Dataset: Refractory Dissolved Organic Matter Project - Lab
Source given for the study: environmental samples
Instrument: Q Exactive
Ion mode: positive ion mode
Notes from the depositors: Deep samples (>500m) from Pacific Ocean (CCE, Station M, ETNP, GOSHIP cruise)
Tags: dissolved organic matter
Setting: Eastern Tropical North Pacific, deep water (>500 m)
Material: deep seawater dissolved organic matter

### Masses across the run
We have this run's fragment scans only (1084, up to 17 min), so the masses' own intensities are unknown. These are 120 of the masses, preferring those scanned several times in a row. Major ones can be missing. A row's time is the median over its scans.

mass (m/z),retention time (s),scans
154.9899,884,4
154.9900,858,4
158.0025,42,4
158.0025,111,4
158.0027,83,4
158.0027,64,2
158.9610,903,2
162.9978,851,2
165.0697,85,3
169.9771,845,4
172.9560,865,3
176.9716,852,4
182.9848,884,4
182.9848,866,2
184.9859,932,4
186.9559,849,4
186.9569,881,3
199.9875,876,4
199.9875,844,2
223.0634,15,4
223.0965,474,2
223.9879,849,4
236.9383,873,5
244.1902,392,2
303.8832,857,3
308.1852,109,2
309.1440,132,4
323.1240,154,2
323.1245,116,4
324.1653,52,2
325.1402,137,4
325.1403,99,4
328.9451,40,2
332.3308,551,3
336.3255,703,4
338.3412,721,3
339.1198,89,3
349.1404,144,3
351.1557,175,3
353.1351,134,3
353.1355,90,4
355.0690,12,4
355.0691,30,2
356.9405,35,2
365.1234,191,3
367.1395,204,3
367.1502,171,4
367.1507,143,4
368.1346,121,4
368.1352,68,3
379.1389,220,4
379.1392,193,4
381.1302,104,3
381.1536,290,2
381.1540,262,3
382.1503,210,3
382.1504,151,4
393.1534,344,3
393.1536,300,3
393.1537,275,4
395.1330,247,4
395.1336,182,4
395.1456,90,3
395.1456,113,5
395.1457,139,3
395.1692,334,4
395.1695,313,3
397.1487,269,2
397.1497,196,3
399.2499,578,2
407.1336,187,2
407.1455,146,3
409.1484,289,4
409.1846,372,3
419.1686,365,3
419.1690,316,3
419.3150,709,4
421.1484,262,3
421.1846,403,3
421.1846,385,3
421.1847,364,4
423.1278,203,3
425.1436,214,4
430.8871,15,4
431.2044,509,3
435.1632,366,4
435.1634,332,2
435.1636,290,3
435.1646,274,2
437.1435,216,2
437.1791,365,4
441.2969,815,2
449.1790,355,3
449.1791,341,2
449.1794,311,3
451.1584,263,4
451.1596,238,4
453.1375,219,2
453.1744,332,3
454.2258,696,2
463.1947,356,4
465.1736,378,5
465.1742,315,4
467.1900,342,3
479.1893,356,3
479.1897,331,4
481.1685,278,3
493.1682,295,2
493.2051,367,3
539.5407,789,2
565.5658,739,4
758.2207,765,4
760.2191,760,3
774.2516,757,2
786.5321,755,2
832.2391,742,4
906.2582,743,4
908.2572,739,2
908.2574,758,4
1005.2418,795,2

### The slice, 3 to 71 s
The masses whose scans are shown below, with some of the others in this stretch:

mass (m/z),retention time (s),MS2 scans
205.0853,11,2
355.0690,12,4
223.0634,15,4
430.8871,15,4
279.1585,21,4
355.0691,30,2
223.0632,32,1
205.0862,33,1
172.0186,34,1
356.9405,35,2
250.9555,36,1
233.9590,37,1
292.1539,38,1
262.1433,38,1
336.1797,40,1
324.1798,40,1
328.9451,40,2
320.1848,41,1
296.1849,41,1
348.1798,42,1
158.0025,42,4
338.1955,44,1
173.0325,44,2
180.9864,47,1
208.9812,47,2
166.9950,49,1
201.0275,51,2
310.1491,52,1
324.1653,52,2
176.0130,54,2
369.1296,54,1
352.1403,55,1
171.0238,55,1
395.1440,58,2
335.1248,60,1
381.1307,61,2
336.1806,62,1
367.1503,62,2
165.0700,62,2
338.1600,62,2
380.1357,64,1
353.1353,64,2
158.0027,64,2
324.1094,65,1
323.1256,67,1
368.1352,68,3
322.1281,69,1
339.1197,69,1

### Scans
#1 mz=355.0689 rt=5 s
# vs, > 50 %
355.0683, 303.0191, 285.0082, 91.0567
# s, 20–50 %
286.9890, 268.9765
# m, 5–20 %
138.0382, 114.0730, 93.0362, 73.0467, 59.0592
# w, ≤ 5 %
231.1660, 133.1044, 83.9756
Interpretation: Likely siloxane background ion. This scan alone may not settle the call.

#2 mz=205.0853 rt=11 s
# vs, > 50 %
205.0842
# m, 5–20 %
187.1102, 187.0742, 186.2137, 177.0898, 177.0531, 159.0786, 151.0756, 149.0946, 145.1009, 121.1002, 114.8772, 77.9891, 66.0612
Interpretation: Ion formula C12H13O3+; adduct and structure open.
Assigned peaks: m/z 121.1002 C9H13+ (loss of C3O3); m/z 149.0946 C10H13O+ (loss of C2O2); m/z 151.0756 C9H11O2+ (loss of C3H2O); m/z 177.0531 C10H9O3+ (loss of C2H4); m/z 177.0898 C11H13O2+ (loss of CO); m/z 187.0742 C12H11O2+ (loss of H2O); m/z 205.0842 C12H13O3+ (precursor)

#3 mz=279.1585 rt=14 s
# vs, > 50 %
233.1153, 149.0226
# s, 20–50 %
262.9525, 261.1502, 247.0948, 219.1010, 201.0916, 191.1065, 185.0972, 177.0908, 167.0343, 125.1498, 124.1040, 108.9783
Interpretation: Ion formula C16H23O4+; adduct and structure open.

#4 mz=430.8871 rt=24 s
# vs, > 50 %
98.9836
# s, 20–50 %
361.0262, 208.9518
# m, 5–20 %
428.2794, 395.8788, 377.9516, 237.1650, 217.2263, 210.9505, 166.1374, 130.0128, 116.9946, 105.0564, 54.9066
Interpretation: Likely inorganic or metal-containing ion.

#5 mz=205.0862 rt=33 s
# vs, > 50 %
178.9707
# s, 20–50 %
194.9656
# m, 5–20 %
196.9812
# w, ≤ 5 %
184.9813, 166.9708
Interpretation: Tentative composition C12H13O3+. This scan alone may not settle the call. Much of the strong signal is not assigned to this ion.

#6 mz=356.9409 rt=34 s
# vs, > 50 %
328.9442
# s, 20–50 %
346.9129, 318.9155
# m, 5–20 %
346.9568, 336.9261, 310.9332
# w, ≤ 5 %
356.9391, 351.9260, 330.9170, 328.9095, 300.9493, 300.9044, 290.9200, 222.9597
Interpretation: Likely inorganic or metal-containing ion. This scan alone may not settle the call.

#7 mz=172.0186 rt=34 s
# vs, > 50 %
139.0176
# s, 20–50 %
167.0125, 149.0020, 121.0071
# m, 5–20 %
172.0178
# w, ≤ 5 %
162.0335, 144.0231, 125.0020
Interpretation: Probably not a sample metabolite as such: calcium adduct ion, CaC7H6N3+.

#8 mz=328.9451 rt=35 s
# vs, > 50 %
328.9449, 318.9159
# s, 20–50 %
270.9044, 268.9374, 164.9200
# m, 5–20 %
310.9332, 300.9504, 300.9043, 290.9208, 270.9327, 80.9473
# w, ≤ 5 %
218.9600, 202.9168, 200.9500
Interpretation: Likely inorganic or metal-containing ion.

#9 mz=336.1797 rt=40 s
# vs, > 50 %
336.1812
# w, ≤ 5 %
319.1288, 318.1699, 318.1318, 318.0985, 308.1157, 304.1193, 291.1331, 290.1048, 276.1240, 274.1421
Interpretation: Tentative composition C18H26NO5+.

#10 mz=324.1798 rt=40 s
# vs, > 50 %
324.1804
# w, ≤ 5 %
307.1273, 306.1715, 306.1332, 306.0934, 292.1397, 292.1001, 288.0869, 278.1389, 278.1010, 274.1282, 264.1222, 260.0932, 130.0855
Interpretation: Tentative composition C17H26NO5+. This scan alone may not settle the call.

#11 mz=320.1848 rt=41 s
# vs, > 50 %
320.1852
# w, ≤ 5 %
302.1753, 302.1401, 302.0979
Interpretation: Tentative composition C18H26NO4+.

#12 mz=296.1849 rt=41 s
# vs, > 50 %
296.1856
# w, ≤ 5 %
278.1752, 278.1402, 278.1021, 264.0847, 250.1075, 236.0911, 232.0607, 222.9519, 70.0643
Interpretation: Tentative composition C16H26NO4+. This ion alone may not settle the call.

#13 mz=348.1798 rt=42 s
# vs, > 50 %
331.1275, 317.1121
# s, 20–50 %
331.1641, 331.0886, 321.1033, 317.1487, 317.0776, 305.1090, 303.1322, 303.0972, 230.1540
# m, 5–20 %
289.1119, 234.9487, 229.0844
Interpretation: Tentative composition C19H26NO5+. Much of the strong signal is not assigned to this ion.

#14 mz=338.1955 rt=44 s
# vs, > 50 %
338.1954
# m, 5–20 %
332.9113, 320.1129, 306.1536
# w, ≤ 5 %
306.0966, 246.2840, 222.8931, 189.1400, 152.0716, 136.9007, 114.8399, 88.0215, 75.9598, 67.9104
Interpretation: Tentative composition C18H28NO5+. This ion alone may not settle the call.

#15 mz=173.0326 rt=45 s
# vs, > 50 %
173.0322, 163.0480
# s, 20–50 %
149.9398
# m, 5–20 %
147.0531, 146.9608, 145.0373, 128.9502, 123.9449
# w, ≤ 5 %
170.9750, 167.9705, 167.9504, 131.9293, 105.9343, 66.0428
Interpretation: Likely inorganic or metal-containing ion.

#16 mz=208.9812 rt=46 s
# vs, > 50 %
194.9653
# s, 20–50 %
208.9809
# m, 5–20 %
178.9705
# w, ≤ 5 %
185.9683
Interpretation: Likely inorganic or metal-containing ion.

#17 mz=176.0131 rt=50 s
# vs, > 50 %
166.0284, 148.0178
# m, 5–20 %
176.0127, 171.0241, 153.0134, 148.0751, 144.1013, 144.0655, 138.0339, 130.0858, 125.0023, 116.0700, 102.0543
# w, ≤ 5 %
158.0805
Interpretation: Mass differences fit CO to 148.0178.

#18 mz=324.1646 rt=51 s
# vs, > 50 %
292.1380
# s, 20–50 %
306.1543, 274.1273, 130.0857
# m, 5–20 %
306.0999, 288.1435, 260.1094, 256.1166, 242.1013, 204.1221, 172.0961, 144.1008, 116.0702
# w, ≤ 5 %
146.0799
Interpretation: Ion formula C13H26NO8+; adduct and structure open. Likely class: Organooxygen compounds.
Assigned peaks: m/z 116.0702 C5H10NO2+; m/z 130.0857 C6H12NO2+; m/z 144.1008 C7H14NO2+; m/z 146.0799 C6H12NO3+; m/z 172.0961 C8H14NO3+; m/z 204.1221 C9H18NO4+; m/z 242.1013 C11H16NO5+; m/z 256.1166 C12H18NO5+; m/z 274.1273 C12H20NO6+; m/z 288.1435 C13H22NO6+ (loss of 2 H2O); m/z 292.1380 C12H22NO7+ (loss of CH4O); m/z 306.1543 C13H24NO7+ (loss of H2O)

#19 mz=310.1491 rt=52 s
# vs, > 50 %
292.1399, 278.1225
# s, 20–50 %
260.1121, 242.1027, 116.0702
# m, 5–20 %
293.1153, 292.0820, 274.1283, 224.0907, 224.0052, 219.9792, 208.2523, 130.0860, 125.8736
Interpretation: Tentative composition C12H24NO8+. This ion alone may not settle the call.
Assigned peaks: m/z 116.0702 C5H10NO2+; m/z 130.0860 C6H12NO2+; m/z 224.0907 C11H14NO4+; m/z 260.1121 C11H18NO6+; m/z 274.1283 C12H20NO6+ (loss of 2 H2O); m/z 278.1225 C11H20NO7+ (loss of CH4O)

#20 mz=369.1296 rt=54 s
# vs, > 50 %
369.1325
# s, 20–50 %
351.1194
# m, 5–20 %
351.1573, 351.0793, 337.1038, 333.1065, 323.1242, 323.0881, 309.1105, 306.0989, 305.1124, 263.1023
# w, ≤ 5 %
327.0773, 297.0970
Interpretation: Mass differences fit H2O to 351.1194, CH4O to 337.1038, CH2O2 to 323.1242, C2H6O to 323.0881.

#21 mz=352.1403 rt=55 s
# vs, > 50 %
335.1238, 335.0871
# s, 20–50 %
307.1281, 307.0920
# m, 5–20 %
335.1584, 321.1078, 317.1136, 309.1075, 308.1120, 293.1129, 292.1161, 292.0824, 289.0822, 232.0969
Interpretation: Likely metal adduct ion.

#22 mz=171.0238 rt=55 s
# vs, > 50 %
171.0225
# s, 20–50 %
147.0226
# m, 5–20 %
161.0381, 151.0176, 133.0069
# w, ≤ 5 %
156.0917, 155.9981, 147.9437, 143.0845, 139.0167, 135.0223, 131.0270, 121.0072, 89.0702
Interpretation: Mass differences fit HF to 151.0176.

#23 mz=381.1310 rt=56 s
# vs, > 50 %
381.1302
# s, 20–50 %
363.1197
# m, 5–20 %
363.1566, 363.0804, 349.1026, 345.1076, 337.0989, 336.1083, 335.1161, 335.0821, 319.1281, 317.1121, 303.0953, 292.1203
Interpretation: Tentative composition C20H22NaO6+. This scan alone may not settle the call.

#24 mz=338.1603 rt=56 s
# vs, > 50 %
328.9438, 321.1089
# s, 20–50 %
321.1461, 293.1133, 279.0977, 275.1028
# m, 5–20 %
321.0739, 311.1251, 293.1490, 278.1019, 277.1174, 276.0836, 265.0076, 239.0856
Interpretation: Likely metal adduct ion. This scan alone may not settle the call.

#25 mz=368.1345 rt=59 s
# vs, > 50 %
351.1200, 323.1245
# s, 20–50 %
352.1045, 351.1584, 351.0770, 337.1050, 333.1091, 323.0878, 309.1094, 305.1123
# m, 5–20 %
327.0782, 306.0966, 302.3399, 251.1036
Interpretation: Likely metal adduct ion.

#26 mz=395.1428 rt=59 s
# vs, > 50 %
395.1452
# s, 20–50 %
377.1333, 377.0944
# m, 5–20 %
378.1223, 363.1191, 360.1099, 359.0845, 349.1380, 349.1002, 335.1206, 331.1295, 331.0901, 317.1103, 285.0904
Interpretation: Likely metal adduct ion.

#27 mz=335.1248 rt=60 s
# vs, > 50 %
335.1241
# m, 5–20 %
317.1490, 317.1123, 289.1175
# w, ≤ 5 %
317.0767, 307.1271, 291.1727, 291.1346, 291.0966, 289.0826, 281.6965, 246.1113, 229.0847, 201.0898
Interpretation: Mass differences fit CO2 to 291.1346, C2H6O to 289.0826.

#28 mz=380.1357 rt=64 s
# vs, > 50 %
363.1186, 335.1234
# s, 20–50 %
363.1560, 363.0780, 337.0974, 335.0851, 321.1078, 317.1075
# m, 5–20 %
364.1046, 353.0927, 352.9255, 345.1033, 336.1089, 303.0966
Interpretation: Likely metal adduct ion.

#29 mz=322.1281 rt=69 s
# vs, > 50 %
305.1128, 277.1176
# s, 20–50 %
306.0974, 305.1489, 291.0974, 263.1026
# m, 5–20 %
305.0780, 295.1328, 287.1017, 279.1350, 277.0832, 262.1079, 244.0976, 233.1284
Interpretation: Tentative composition C16H20NO6+. The call may need more than this one scan. Much of the strong signal is not assigned to this ion.

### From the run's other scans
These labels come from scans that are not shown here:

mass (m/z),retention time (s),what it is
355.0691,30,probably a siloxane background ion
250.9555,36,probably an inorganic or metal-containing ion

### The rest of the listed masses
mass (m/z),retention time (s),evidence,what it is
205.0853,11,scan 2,C12H13O3+
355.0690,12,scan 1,probably a siloxane background ion
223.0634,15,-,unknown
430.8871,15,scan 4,probably an inorganic or metal-containing ion
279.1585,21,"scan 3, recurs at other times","probably C16H23O4+ (perhaps background, or a peak's tail)"
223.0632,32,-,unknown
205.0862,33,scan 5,tentatively C12H13O3+ (the spectrum may be mixed)
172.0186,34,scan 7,probably a calcium adduct ion
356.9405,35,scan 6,probably an inorganic or metal-containing ion
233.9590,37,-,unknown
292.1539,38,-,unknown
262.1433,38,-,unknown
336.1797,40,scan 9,tentatively C18H26NO5+
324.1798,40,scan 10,tentatively C17H26NO5+
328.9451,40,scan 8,probably an inorganic or metal-containing ion
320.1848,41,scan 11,tentatively C18H26NO4+
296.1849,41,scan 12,tentatively C16H26NO4+
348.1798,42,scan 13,tentatively C19H26NO5+ (the spectrum may be mixed)
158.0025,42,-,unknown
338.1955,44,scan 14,tentatively C18H28NO5+
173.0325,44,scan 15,probably an inorganic or metal-containing ion
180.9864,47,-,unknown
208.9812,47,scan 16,probably an inorganic or metal-containing ion
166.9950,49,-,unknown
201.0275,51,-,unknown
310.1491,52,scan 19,tentatively C12H24NO8+
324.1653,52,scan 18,C13H26NO8+
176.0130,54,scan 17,unknown
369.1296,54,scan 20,unknown
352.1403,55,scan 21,probably a metal adduct ion
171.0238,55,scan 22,unknown
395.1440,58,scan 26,probably a metal adduct ion
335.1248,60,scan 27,unknown
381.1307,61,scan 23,tentatively C20H22NaO6+
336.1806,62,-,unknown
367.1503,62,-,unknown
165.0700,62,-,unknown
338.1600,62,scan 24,probably a metal adduct ion
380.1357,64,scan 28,probably a metal adduct ion
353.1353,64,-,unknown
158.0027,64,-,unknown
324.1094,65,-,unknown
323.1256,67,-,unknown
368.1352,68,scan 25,probably a metal adduct ion
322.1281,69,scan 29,tentatively C16H20NO6+ (the spectrum may be mixed)
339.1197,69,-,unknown